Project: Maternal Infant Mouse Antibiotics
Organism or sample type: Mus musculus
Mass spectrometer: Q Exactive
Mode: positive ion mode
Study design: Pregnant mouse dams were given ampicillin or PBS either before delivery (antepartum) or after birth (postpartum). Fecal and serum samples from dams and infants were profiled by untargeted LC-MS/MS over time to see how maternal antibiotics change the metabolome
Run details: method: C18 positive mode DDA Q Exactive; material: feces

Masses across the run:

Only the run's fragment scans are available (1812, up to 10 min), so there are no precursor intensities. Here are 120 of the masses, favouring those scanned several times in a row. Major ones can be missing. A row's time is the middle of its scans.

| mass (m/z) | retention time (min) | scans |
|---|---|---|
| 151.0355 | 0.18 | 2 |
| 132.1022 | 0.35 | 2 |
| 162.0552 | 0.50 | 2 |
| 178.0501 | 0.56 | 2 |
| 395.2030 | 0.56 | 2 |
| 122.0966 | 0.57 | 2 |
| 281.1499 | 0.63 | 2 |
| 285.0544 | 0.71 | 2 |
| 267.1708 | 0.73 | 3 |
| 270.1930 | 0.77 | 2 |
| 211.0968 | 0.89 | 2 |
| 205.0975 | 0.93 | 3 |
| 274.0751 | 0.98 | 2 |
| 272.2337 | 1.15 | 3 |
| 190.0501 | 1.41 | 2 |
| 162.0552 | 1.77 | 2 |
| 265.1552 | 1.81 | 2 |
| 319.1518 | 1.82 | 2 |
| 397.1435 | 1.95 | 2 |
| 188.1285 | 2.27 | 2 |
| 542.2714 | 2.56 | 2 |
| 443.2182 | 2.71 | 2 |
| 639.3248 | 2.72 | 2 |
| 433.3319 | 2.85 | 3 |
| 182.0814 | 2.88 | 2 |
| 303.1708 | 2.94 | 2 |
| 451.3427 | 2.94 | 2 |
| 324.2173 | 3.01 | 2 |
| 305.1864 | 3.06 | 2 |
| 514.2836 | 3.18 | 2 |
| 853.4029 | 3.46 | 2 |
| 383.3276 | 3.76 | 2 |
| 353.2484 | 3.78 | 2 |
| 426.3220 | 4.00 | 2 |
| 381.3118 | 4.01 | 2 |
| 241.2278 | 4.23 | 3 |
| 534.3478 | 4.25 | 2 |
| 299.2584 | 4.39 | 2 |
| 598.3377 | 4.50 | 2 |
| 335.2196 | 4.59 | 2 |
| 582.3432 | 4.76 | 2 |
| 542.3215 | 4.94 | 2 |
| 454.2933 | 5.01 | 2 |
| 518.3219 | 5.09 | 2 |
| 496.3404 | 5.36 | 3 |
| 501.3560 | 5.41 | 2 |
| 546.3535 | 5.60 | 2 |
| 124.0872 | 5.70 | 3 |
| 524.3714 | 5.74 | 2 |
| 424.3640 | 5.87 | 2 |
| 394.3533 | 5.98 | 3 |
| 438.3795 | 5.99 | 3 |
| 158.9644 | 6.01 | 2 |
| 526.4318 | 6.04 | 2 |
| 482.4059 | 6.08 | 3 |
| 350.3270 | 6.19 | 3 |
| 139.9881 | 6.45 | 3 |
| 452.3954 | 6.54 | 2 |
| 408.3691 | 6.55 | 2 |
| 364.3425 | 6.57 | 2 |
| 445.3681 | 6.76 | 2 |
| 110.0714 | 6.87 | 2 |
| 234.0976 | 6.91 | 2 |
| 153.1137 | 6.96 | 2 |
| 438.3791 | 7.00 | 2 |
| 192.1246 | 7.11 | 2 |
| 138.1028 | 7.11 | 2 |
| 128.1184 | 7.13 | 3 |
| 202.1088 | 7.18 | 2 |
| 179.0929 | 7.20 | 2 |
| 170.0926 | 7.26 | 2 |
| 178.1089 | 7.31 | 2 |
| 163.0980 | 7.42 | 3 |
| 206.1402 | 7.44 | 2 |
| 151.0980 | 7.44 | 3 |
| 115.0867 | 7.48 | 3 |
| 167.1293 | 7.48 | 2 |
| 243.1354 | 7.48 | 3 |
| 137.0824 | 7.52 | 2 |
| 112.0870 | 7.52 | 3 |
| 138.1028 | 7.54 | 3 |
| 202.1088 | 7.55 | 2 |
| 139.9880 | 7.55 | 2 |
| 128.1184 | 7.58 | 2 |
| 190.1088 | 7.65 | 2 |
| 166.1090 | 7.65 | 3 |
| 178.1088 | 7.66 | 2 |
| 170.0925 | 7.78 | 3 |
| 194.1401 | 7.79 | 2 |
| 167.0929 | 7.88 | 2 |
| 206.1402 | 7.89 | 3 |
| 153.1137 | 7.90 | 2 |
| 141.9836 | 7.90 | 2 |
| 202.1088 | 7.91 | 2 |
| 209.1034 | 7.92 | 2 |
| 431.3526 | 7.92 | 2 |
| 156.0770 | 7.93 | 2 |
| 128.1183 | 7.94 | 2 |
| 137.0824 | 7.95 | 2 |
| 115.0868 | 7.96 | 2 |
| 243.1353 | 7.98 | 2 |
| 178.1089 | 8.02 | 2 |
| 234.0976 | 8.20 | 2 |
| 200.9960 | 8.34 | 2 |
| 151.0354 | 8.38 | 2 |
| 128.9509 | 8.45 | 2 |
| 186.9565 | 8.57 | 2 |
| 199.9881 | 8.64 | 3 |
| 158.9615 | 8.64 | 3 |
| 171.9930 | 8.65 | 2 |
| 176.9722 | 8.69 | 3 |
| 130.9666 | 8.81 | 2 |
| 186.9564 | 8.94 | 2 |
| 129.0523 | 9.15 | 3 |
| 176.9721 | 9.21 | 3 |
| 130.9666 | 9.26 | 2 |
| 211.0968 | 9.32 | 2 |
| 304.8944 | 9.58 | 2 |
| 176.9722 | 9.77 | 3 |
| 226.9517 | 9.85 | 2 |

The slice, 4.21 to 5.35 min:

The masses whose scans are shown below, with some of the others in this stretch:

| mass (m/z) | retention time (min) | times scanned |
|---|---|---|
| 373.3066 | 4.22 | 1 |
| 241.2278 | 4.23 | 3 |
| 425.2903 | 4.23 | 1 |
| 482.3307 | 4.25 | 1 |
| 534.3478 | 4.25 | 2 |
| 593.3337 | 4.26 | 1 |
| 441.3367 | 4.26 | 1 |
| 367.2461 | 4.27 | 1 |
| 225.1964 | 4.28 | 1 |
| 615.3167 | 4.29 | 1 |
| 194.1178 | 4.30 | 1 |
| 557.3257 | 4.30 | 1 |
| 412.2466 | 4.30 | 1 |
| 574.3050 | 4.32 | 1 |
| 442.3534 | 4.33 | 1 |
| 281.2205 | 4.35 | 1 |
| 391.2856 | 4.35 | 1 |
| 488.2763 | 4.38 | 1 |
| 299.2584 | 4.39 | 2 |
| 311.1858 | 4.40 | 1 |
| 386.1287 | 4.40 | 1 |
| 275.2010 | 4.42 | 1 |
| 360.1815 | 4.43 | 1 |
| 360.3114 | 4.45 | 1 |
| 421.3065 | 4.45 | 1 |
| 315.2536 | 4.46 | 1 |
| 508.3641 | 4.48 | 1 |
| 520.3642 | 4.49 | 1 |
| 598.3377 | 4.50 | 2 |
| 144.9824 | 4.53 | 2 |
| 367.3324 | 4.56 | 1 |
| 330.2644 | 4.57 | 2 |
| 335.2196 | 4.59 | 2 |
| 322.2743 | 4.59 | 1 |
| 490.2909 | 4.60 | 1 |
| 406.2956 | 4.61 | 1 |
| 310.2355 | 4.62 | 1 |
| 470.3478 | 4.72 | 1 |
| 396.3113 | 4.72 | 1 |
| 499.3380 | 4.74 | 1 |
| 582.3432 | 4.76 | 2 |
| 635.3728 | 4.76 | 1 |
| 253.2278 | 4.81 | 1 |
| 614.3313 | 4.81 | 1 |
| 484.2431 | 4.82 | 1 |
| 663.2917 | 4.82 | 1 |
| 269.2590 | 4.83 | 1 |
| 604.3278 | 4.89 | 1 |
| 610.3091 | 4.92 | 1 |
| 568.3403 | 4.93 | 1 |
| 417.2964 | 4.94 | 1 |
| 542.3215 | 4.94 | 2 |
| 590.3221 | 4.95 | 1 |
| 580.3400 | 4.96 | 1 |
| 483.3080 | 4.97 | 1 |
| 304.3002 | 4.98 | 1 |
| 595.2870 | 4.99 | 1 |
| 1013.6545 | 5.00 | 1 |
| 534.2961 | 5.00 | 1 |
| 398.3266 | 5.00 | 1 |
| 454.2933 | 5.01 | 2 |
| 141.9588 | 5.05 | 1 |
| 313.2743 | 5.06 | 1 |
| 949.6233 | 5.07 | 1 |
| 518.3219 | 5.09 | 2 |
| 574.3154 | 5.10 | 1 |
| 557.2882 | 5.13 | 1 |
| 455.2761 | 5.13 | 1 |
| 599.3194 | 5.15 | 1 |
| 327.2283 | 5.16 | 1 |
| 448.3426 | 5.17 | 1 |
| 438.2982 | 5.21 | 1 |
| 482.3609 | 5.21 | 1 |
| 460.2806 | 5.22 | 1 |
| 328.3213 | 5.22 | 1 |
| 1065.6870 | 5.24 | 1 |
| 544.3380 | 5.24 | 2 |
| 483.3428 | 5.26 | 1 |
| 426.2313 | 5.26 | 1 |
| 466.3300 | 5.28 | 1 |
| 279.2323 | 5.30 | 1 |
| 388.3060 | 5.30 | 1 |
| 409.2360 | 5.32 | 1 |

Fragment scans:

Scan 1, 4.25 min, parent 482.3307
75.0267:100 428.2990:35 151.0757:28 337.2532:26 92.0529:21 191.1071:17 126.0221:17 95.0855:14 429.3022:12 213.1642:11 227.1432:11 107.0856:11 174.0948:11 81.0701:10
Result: Ion C27H48NO4S+, likely [M+H]+ of C27H47NO4S; structure open.
Fragment ions:
m/z 428.2990 C27H42NOS+
m/z 337.2532 C24H33O+
m/z 227.1432 C16H19O+
m/z 213.1642 C16H21+
m/z 191.1071 C12H15O2+
m/z 174.0948 C8H16NOS+
m/z 151.0757 C9H11O2+
m/z 126.0221 C2H8NO3S+
m/z 107.0856 C8H11+
m/z 95.0855 C7H11+
m/z 92.0529 C3H10NS+
m/z 81.0701 C6H9+
m/z 75.0267 C3H7S+
Structure candidates for C27H47NO4S [M+H]+, most likely first:
0.45 CSCCNC(=O)CCC(C)C1CCC2C3C(O)CC4CC(O)CCC4(C)C3CC(O)C12C
0.14 CSCCNC(=O)CCC(C)C1CCC2C3C(O)C(O)C4CC(O)CCC4(C)C3CCC12C
0.03 CSCCNC(=O)CCC(C)C1C(O)CC2C3C(O)CC4CC(O)CCC4(C)C3CCC21C (in silico)
0.38 something else

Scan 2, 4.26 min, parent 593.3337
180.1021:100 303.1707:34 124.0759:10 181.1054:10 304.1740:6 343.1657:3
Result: [M+H]+ of C33H44N4O6; best candidate, uncertain: Urobilinogen, CCC1=C(C)C(Cc2[nH]c(Cc3[nH]c(CC4NC(=O)C(C)=C4CC)c(C)c3CCC(=O)O)c(CCC(=O)O)c2C)NC1=O. Class: Tetrapyrroles and derivatives.
Fragment ions:
m/z 303.1707 C17H23N2O3+
m/z 180.1021 C10H14NO2+
m/z 124.0759 C7H10NO+
Structure candidates for C33H44N4O6 [M+H]+, most likely first:
0.65 Urobilinogen, CCC1=C(C)C(Cc2[nH]c(Cc3[nH]c(CC4NC(=O)C(C)=C4CC)c(C)c3CCC(=O)O)c(CCC(=O)O)c2C)NC1=O
0.06 CCC1=C(C)C(Cc2[nH]c(Cc3[nH]c(CC4NC(=O)C(CC)=C4C)c(C)c3CCC(=O)O)c(CCC(=O)O)c2C)NC1=O
0.29 something else

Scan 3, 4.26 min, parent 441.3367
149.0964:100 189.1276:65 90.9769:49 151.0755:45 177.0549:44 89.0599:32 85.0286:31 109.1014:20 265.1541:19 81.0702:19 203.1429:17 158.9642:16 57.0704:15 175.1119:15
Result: Ion formula probably C29H45O3+.
Fragment ions:
m/z 203.1429 C14H19O+
m/z 189.1276 C13H17O+
m/z 177.0549 C10H9O3+
m/z 175.1119 C12H15O+
m/z 151.0755 C9H11O2+
m/z 149.0964 C10H13O+
m/z 109.1014 C8H13+
m/z 85.0286 C4H5O2+
m/z 81.0702 C6H9+
m/z 57.0704 C4H9+
Structure candidates for C29H44O3 [M+H]+, most likely first:
0.46 Vatiquinone, CC(C)=CCCC(C)=CCCC(C)=CCCC(C)(O)CCC1=C(C)C(=O)C(C)=C(C)C1=O
0.54 something else

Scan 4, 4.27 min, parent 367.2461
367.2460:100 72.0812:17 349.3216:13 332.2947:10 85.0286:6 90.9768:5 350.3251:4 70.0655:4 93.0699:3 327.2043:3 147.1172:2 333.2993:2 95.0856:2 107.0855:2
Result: Low-mass fragments fit 147.1172 C11H15+, 107.0855 C8H11+, 95.0856 C7H11+, 93.0699 C7H9+, 85.0286 C4H5O2+, 72.0812 C4H10N+, 70.0655 C4H8N+. Possible markers: 70.0655 (proline immonium). No confident formula. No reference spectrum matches.

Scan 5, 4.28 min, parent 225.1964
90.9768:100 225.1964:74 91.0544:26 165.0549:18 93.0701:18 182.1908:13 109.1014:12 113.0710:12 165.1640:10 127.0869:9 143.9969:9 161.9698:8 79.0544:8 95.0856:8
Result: Ion formula C13H25N2O+; adduct and structure open. A better scan would help confirm this.

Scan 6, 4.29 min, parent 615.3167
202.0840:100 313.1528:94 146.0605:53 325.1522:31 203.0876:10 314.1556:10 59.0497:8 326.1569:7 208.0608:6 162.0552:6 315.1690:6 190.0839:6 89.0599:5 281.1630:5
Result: Elutes with scan 2, and together they fit one molecule, C33H44N4O6, as [M+H]+ there and [M+Na]+ here. [M+Na]+ of C33H44N4O6; best candidate, uncertain: Urobilinogen, CCC1=C(C)C(Cc2[nH]c(Cc3[nH]c(CC4NC(=O)C(C)=C4CC)c(C)c3CCC(=O)O)c(CCC(=O)O)c2C)NC1=O. Class: Tetrapyrroles and derivatives.
Fragment ions:
m/z 315.1690 C16H24N2NaO3+
m/z 313.1528 C16H22N2NaO3+
m/z 281.1630 C16H22N2NaO+
m/z 208.0608 C10H10NO4+
m/z 202.0840 C10H13NNaO2+
m/z 190.0839 C9H13NNaO2+
m/z 162.0552 C9H8NO2+
m/z 146.0605 C9H8NO+
m/z 59.0497 C3H7O+
Structure candidates for C33H44N4O6 [M+Na]+, most likely first:
0.53 Urobilinogen, CCC1=C(C)C(Cc2[nH]c(Cc3[nH]c(CC4NC(=O)C(C)=C4CC)c(C)c3CCC(=O)O)c(CCC(=O)O)c2C)NC1=O
0.16 CCC1=C(C)C(Cc2[nH]c(Cc3[nH]c(CC4NC(=O)C(CC)=C4C)c(C)c3CCC(=O)O)c(CCC(=O)O)c2C)NC1=O
0.31 something else

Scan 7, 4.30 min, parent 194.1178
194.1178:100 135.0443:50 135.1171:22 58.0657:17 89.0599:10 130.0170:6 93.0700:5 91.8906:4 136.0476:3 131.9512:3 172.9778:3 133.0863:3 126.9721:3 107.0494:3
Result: Ion formula probably C11H16NO2+.
Fragment ions:
m/z 194.1178 C11H16NO2+ precursor
m/z 135.1171 C10H15+
m/z 135.0443 C8H7O2+
m/z 107.0494 C7H7O+
m/z 93.0700 C7H9+
m/z 58.0657 C3H8N+

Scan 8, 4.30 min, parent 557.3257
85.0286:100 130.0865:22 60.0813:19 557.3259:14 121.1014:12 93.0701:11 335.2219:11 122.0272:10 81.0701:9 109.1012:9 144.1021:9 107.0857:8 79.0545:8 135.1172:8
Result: Low-mass fragments fit 144.1021 C7H14NO2+, 135.1172 C10H15+, 130.0865 C6H12NO2+, 121.1014 C9H13+, 109.1012 C8H13+, 107.0857 C8H11+, 93.0701 C7H9+, 85.0286 C4H5O2+, 81.0701 C6H9+, 79.0545 C6H7+, 60.0813 C3H10N+. Possible markers: 85.0286 (the acylcarnitine marker). Ranked ion formulas (unconfirmed): C28H49N2O7S+, score 0.20. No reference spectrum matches.

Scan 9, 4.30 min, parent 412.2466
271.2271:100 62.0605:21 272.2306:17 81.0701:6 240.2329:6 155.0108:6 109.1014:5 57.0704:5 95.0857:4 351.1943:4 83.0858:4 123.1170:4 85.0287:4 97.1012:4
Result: LPE 13:0, C18H38NO7P, [M+H]+; lysophosphatidylethanolamine by its class-specific fragments. Branching and the place of the chain on the backbone are not determined.
Fragment ions:
m/z 271.2271 C16H31O3+
m/z 240.2329 C15H30NO+
m/z 155.0108 C3H8O5P+
m/z 109.1014 C8H13+
m/z 81.0701 C6H9+
m/z 62.0605 C2H8NO+
m/z 57.0704 C4H9+

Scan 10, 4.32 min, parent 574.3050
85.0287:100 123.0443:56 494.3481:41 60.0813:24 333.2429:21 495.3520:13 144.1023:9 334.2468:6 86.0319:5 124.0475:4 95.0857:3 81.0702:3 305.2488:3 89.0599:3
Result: Ion C28H48NO9S+, likely [M+H]+ of C28H47NO9S; structure open.
Fragment ions:
m/z 494.3481 C28H48NO6+
m/z 333.2429 C21H33O3+
m/z 144.1023 C7H14NO2+
m/z 123.0443 C7H7O2+
m/z 85.0287 C4H5O2+
m/z 60.0813 C3H10N+
Structure candidates for C28H47NO9S [M+H]+, most likely first:
0.22 C[N+](C)(C)CC(CC(=O)[O-])OC(=O)CCCCCCCCCCCCCCc1cc(O)cc(OS(=O)(=O)O)c1 (in silico)
0.78 something else

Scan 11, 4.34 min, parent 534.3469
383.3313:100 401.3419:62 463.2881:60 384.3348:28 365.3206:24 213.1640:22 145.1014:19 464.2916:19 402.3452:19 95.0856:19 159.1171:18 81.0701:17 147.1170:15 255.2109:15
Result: Ion C27H52NO7S+, likely [M+NH4]+ of C27H48O7S; structure open. Class: Steroids and steroid derivatives.
Fragment ions:
m/z 463.2881 C27H43O4S+
m/z 255.2109 C19H27+
m/z 213.1640 C16H21+
m/z 159.1171 C12H15+
m/z 147.1170 C11H15+
m/z 145.1014 C11H13+
m/z 95.0856 C7H11+
m/z 81.0701 C6H9+
Structure candidates for C27H48O7S [M+NH4]+, most likely first:
0.13 CC(CCCC(C)C1CCC2C3C(O)CC4CC(O)CCC4(C)C3CC(O)C12C)COS(=O)(=O)O (in silico)
0.87 something else

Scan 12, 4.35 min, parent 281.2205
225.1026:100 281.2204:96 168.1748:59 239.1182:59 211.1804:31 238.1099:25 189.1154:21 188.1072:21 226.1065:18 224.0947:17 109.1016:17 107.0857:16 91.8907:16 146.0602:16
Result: Ion formula C14H30N2NaO2+; adduct and structure open. This ion alone may not settle the call.

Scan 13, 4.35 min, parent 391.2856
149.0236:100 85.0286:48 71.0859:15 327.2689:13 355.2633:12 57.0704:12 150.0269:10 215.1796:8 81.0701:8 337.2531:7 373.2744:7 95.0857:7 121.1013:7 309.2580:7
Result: Ion formula probably C24H39O4+.
Fragment ions:
m/z 373.2744 C24H37O3+
m/z 355.2633 C24H35O2+
m/z 337.2531 C24H33O+
m/z 327.2689 C23H35O+
m/z 309.2580 C23H33+
m/z 215.1796 C16H23+
m/z 149.0236 C8H5O3+
m/z 121.1013 C9H13+
m/z 95.0857 C7H11+
m/z 85.0286 C4H5O2+
m/z 81.0701 C6H9+
m/z 71.0859 C5H11+
m/z 57.0704 C4H9+

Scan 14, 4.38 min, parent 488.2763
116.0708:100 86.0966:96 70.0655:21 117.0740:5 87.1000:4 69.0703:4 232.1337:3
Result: Ion formula probably C26H38N3O6+. Class: Carboxylic acids and derivatives.
Fragment ions:
m/z 116.0708 C5H10NO2+
m/z 86.0966 C5H12N+
m/z 70.0655 C4H8N+

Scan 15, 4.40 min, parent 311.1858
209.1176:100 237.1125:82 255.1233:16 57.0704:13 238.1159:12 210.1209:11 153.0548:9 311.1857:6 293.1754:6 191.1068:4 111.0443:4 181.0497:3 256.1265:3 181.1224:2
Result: Ion C17H27O5+, likely [M+H]+ of C17H26O5; structure open.
Fragment ions:
m/z 311.1857 C17H27O5+ precursor
m/z 293.1754 C17H25O4+
m/z 255.1233 C13H19O5+
m/z 237.1125 C13H17O4+
m/z 209.1176 C12H17O3+
m/z 153.0548 C8H9O3+
m/z 57.0704 C4H9+

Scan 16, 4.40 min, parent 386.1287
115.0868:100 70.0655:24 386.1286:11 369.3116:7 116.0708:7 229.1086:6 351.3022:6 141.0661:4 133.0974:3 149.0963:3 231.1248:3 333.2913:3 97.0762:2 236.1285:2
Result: Ion C18H20N5O3S+, likely [M+H]+ of C18H19N5O3S; structure open. Class: Benzene and substituted derivatives. A better scan would help confirm this.
Fragment ions:
m/z 386.1286 C18H20N5O3S+ precursor
m/z 229.1086 C12H13N4O+
m/z 141.0661 C6H9N2O2+
m/z 116.0708 C5H10NO2+
m/z 115.0868 C5H11N2O+
m/z 70.0655 C4H8N+
Structure candidates for C18H19N5O3S [M+H]+, most likely first:
0.10 Nc1ccc(S(=O)(=O)Nc2nc3ccccc3nc2N2CCOCC2)cc1
0.90 something else

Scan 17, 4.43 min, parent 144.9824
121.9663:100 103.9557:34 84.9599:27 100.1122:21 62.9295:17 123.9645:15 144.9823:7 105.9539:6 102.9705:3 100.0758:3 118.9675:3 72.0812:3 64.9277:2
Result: Reads as inorganic or metal-containing ion.

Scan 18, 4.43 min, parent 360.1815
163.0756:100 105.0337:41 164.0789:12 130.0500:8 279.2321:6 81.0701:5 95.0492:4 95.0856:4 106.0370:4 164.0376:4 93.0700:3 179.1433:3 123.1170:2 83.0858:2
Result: Ion C20H26NO5+, likely [M+NH4]+ of C20H22O5; structure open. A better scan would help confirm this.
Fragment ions:
m/z 163.0756 C10H11O2+
m/z 105.0337 C7H5O+
m/z 95.0492 C6H7O+
m/z 81.0701 C6H9+
Structure candidates for C20H22O5 [M+NH4]+, most likely first:
0.20 Di(propylene glycol) dibenzoate, CC(COCC(C)OC(=O)c1ccccc1)OC(=O)c1ccccc1
0.16 2-(2-benzoyloxypropoxy)propyl benzoate, CC(COC(=O)c1ccccc1)OCC(C)OC(=O)c1ccccc1
0.14 3-(3-benzoyloxypropoxy)propyl benzoate, O=C(OCCCOCCCOC(=O)c1ccccc1)c1ccccc1
0.09 2-(1-benzoyloxypropan-2-yloxy)propyl benzoate, CC(COC(=O)c1ccccc1)OC(C)COC(=O)c1ccccc1
0.41 something else

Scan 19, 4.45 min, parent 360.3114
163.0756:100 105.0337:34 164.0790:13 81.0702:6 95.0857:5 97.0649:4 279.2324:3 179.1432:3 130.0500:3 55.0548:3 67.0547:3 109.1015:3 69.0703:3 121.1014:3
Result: Ranked ion formulas (unconfirmed): C20H42NO4+, score 0.74. If right, neutral C20H38O4, [M+NH4]+. If C20H42NO4+: fragments: 105.0337 C7H5O+, 95.0857 C7H11+, 81.0702 C6H9+. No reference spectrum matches.

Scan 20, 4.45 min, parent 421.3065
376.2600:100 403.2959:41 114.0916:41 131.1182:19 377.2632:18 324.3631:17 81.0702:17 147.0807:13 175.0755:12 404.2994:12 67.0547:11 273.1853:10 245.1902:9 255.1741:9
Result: Ion C24H41N2O4+, likely [M+H]+ of C24H40N2O4; structure open. A better scan would help confirm this.
Fragment ions:
m/z 403.2959 C24H39N2O3+
m/z 273.1853 C18H25O2+
m/z 245.1902 C17H25O+
m/z 175.0755 C11H11O2+
m/z 147.0807 C10H11O+
m/z 131.1182 C6H15N2O+
m/z 114.0916 C6H12NO+
m/z 81.0702 C6H9+
m/z 67.0547 C5H7+

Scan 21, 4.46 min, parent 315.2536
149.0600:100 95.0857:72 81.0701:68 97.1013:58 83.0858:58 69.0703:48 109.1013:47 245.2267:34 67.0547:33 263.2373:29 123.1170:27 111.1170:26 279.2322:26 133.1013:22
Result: Level 3: C18H34O4 | [M+H]+ | FA 18:1;O2 or isomer.
Fragment ions:
m/z 279.2322 C18H31O2+
m/z 133.1013 C10H13+
m/z 123.1170 C9H15+
m/z 109.1013 C8H13+
m/z 97.1013 C7H13+
m/z 95.0857 C7H11+
m/z 83.0858 C6H11+
m/z 81.0701 C6H9+
m/z 69.0703 C5H9+
m/z 67.0547 C5H7+

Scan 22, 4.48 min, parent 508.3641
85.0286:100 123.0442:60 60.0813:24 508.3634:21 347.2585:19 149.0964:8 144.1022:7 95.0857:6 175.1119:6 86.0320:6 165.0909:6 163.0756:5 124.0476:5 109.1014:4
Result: Level 3: CAR 22:4;O2 | C29H49NO6 | [M+H]+.
Fragment ions:
m/z 508.3634 C29H50NO6+ precursor
m/z 347.2585 C22H35O3+
m/z 175.1119 C12H15O+
m/z 165.0909 C10H13O2+
m/z 163.0756 C10H11O2+
m/z 149.0964 C10H13O+
m/z 144.1022 C7H14NO2+
m/z 123.0442 C7H7O2+
m/z 109.1014 C8H13+
m/z 95.0857 C7H11+
m/z 85.0286 C4H5O2+
m/z 60.0813 C3H10N+

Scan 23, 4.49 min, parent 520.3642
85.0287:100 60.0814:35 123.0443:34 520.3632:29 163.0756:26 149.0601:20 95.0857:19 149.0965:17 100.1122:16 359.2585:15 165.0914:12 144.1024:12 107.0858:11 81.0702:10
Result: Ion formula probably C30H50NO6+.
Fragment ions:
m/z 520.3632 C30H50NO6+ precursor
m/z 359.2585 C23H35O3+
m/z 165.0914 C10H13O2+
m/z 163.0756 C10H11O2+
m/z 149.0965 C10H13O+
m/z 149.0601 C9H9O2+
m/z 144.1024 C7H14NO2+
m/z 123.0443 C7H7O2+
m/z 107.0858 C8H11+
m/z 100.1122 C6H14N+
m/z 95.0857 C7H11+
m/z 85.0287 C4H5O2+
m/z 81.0702 C6H9+
m/z 60.0814 C3H10N+

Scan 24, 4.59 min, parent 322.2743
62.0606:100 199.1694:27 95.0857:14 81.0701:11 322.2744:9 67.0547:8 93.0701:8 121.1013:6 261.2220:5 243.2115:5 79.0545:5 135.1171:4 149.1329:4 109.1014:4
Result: Ion C20H36NO2+, likely [M+H]+ of C20H35NO2; structure open. Class: Organonitrogen compounds.
Fragment ions:
m/z 322.2744 C20H36NO2+ precursor
m/z 261.2220 C18H29O+
m/z 243.2115 C18H27+
m/z 199.1694 C12H23O2+
m/z 149.1329 C11H17+
m/z 135.1171 C10H15+
m/z 121.1013 C9H13+
m/z 95.0857 C7H11+
m/z 93.0701 C7H9+
m/z 81.0701 C6H9+
m/z 79.0545 C6H7+
m/z 67.0547 C5H7+
m/z 62.0606 C2H8NO+

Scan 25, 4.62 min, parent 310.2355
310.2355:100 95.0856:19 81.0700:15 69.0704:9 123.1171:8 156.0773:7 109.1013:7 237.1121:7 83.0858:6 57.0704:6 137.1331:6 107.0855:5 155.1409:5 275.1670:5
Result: Ion formula C16H33NNaO3+; adduct and structure open. This ion alone may not settle the call.
Fragment ions:
m/z 310.2355 C16H33NNaO3+ precursor
m/z 137.1331 C10H17+
m/z 123.1171 C9H15+
m/z 109.1013 C8H13+
m/z 107.0855 C8H11+
m/z 95.0856 C7H11+
m/z 83.0858 C6H11+
m/z 81.0700 C6H9+
m/z 69.0704 C5H9+
m/z 57.0704 C4H9+

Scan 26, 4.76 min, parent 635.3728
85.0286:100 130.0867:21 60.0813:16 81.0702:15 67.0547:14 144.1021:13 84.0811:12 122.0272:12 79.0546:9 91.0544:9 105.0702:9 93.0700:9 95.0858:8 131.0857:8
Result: Low-mass fragments fit 144.1021 C7H14NO2+, 131.0857 C10H11+, 130.0867 C6H12NO2+, 105.0702 C8H9+, 95.0858 C7H11+, 93.0700 C7H9+, 91.0544 C7H7+, 85.0286 C4H5O2+, 84.0811 C5H10N+, 81.0702 C6H9+, 79.0546 C6H7+, 67.0547 C5H7+, 60.0813 C3H10N+. Possible markers: 85.0286 (the acylcarnitine marker). No confident formula. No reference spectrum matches.

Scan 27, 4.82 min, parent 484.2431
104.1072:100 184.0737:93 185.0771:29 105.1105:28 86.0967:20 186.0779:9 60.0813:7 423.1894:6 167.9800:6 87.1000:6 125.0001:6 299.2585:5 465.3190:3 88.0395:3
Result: Low-mass fragments fit 104.1072 C5H14NO+, 86.0967 C5H12N+, 60.0813 C3H10N+. Possible markers: 104.1072 (choline). No confident formula. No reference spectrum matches.

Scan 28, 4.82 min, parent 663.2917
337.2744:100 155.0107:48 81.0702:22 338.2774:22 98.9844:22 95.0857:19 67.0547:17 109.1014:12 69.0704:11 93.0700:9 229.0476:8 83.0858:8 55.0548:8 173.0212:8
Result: Low-mass fragments fit 109.1014 C8H13+, 95.0857 C7H11+, 93.0700 C7H9+, 83.0858 C6H11+, 81.0702 C6H9+, 69.0704 C5H9+, 67.0547 C5H7+. No confident formula. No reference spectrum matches.

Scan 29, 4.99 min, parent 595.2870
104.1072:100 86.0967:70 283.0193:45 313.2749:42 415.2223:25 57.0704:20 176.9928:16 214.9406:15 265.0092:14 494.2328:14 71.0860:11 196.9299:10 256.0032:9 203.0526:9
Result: Low-mass fragments fit 104.1072 C5H14NO+, 86.0967 C5H12N+, 71.0860 C5H11+, 57.0704 C4H9+. Possible markers: 104.1072 (choline), 86.0967 (leucine or isoleucine immonium). No confident formula. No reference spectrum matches.

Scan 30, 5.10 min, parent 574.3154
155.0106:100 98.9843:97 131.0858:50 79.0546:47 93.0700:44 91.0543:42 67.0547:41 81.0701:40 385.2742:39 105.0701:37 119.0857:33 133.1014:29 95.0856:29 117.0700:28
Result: Tentatively the lipid LPG 22:6 (C28H45O9P, [M+NH4]+). A better scan would help confirm this.
Fragment ions:
m/z 385.2742 C25H37O3+
m/z 155.0106 C3H8O5P+
m/z 133.1014 C10H13+
m/z 131.0858 C10H11+
m/z 119.0857 C9H11+
m/z 117.0700 C9H9+
m/z 105.0701 C8H9+
m/z 98.9843 H4O4P+
m/z 95.0856 C7H11+
m/z 93.0700 C7H9+
m/z 91.0543 C7H7+
m/z 81.0701 C6H9+
m/z 79.0546 C6H7+
m/z 67.0547 C5H7+

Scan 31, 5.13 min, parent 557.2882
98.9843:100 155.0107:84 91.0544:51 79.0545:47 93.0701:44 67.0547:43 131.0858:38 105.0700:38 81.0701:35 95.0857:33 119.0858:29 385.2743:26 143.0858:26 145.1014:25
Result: Appears at about the same time as scan 30, and together they fit one molecule, C28H45O9P, as [M+NH4]+ there and [M+H]+ here. Tentatively the lipid LPG 22:6 (C28H45O9P, [M+H]+).
Fragment ions:
m/z 385.2743 C25H37O3+
m/z 155.0107 C3H8O5P+
m/z 145.1014 C11H13+
m/z 143.0858 C11H11+
m/z 131.0858 C10H11+
m/z 119.0858 C9H11+
m/z 105.0700 C8H9+
m/z 98.9843 H4O4P+
m/z 95.0857 C7H11+
m/z 93.0701 C7H9+
m/z 91.0544 C7H7+
m/z 81.0701 C6H9+
m/z 79.0545 C6H7+
m/z 67.0547 C5H7+

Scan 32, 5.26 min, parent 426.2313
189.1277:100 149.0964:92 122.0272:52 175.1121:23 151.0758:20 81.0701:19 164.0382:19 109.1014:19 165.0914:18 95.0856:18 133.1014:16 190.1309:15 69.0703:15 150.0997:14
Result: Ion formula probably C22H36NO5S+.
Fragment ions:
m/z 189.1277 C13H17O+
m/z 175.1121 C12H15O+
m/z 165.0914 C10H13O2+
m/z 164.0382 C5H10NO3S+
m/z 151.0758 C9H11O2+
m/z 149.0964 C10H13O+
m/z 133.1014 C10H13+
m/z 122.0272 C3H8NO2S+
m/z 109.1014 C8H13+
m/z 95.0856 C7H11+
m/z 81.0701 C6H9+
m/z 69.0703 C5H9+

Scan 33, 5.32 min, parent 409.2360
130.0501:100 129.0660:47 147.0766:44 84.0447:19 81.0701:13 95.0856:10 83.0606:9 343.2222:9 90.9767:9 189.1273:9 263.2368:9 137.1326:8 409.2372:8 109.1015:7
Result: Ion formula C21H38KO5+; adduct and structure open. This ion alone may not settle the call. Some main peaks are unassigned, so the spectrum may be mixed.

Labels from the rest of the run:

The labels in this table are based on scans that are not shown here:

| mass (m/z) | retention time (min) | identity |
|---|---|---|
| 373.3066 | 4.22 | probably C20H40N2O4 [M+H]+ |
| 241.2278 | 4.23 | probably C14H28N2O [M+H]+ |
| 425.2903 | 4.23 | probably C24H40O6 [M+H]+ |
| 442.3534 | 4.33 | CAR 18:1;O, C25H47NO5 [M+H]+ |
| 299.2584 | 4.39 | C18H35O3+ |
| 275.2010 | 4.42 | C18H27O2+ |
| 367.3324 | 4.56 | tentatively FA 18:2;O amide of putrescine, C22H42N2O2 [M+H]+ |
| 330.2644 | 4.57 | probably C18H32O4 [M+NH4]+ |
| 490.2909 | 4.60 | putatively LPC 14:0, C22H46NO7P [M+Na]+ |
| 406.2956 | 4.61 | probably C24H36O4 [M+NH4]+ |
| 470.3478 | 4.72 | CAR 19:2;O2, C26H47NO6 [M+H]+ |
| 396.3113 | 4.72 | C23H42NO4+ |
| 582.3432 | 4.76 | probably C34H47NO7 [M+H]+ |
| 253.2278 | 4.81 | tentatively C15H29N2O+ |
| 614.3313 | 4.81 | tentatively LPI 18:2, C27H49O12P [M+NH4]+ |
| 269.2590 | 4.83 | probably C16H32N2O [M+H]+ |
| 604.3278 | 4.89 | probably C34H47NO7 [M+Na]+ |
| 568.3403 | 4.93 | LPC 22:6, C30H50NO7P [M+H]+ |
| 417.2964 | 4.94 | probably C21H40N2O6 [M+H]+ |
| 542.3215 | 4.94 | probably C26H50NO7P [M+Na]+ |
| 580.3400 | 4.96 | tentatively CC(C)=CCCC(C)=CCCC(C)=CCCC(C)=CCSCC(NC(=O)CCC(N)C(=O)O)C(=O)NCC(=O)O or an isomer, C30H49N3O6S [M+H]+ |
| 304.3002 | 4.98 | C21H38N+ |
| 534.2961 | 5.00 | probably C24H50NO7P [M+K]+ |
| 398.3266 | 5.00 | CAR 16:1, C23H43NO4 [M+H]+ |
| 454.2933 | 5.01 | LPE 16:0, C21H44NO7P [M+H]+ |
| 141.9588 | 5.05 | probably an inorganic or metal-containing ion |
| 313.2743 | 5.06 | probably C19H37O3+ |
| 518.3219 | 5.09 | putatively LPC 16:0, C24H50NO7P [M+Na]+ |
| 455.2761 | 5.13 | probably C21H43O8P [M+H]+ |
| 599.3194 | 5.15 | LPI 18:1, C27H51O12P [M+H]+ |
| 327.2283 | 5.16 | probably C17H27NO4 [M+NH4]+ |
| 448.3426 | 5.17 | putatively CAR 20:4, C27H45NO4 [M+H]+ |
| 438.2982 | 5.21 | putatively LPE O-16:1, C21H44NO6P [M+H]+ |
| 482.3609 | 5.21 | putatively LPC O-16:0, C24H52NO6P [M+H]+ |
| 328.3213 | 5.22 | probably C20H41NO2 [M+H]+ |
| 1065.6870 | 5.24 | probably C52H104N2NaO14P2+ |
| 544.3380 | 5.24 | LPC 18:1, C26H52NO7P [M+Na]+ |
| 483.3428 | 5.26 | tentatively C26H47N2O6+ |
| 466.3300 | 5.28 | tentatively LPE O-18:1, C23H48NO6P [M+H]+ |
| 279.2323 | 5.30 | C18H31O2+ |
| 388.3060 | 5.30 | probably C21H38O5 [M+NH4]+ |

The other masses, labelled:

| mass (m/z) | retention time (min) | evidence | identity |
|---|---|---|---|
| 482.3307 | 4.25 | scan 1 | probably C27H47NO4S [M+H]+ |
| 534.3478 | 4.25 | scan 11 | probably C27H48O7S [M+NH4]+ |
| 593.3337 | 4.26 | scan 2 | tentatively Urobilinogen, C33H44N4O6 [M+H]+ |
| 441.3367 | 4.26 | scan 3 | tentatively C29H45O3+ |
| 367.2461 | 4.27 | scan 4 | unknown |
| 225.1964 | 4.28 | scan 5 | probably C13H25N2O+ |
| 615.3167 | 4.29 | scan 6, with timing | probably [M+Na]+ of the molecule that gives 593.3337 (tentatively Urobilinogen) |
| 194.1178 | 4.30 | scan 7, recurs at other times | tentatively C11H16NO2+ (perhaps background, or a peak's tail) |
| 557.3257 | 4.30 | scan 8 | unknown |
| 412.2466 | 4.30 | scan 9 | LPE 13:0, C18H38NO7P [M+H]+ |
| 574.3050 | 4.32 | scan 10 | probably C28H47NO9S [M+H]+ |
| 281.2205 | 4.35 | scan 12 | probably C14H30N2NaO2+ |
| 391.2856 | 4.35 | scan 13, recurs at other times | tentatively C24H39O4+ (perhaps background, or a peak's tail) |
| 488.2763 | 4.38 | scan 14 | tentatively C26H38N3O6+ |
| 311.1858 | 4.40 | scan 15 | probably C17H26O5 [M+H]+ |
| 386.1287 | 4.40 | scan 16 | probably C18H19N5O3S [M+H]+ |
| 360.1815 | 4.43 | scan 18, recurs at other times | probably C20H22O5 [M+NH4]+ (perhaps background, or a peak's tail) |
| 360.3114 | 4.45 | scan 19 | unknown |
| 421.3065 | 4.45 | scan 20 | probably C24H40N2O4 [M+H]+ |
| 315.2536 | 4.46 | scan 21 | tentatively FA 18:1;O2 or an isomer, C18H34O4 [M+H]+ |
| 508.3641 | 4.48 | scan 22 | CAR 22:4;O2, C29H49NO6 [M+H]+ |
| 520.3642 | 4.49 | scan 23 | tentatively C30H50NO6+ |
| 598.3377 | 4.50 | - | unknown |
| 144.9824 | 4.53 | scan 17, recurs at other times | probably an inorganic or metal-containing ion (perhaps background, or a peak's tail) |
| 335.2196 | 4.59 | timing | probably [M+Na]+ of the molecule that gives 330.2644 (C18H32O4) |
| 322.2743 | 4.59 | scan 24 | probably C20H35NO2 [M+H]+ |
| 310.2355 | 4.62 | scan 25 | probably C16H33NNaO3+ |
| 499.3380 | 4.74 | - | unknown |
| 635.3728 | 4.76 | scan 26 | unknown |
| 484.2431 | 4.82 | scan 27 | unknown |
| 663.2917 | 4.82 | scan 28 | unknown |
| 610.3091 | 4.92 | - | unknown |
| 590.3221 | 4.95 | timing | probably [M+Na]+ of the molecule that gives 568.3403 (LPC 22:6) |
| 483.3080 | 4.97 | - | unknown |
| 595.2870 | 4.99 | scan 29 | unknown |
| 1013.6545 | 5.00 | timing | probably [2M+Na]+ of the molecule that gives 534.2961 (C24H50NO7P) |
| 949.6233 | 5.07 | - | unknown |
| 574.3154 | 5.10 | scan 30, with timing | probably [M+NH4]+ of the molecule that gives 557.2882 (tentatively LPG 22:6) |
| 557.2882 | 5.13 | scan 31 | tentatively LPG 22:6, C28H45O9P [M+H]+ |
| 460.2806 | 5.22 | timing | probably [M+Na]+ of the molecule that gives 438.2982 (putatively LPE O-16:1) |
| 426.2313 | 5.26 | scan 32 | tentatively C22H36NO5S+ |
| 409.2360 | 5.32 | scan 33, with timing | probably [M+K]+ of the molecule that gives 388.3060 (C21H38O5) |

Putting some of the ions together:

- At 4.26 min, 2 masses probably come from one molecule, tentatively Urobilinogen (C33H44N4O6): 593.3337 [M+H]+ and 615.3167 [M+Na]+.
- At 4.57 min, 2 masses probably come from one molecule, C18H32O4: 330.2644 [M+NH4]+ and 335.2196 [M+Na]+.
- At 4.93 min, 2 masses probably come from one molecule, LPC 22:6 (C30H50NO7P): 568.3403 [M+H]+ and 590.3221 [M+Na]+.
- At 5.00 min, 2 masses probably come from one molecule, C24H50NO7P: 534.2961 [M+K]+ and 1013.6545 [2M+Na]+.
- At 5.13 min, 2 masses probably come from one molecule, tentatively LPG 22:6 (C28H45O9P): 557.2882 [M+H]+ and 574.3154 [M+NH4]+.
- At 5.21 min, 2 masses probably come from one molecule, putatively LPE O-16:1 (C21H44NO6P): 438.2982 [M+H]+ and 460.2806 [M+Na]+.
- At 5.30 min, 2 masses probably come from one molecule, C21H38O5: 388.3060 [M+NH4]+ and 409.2360 [M+K]+.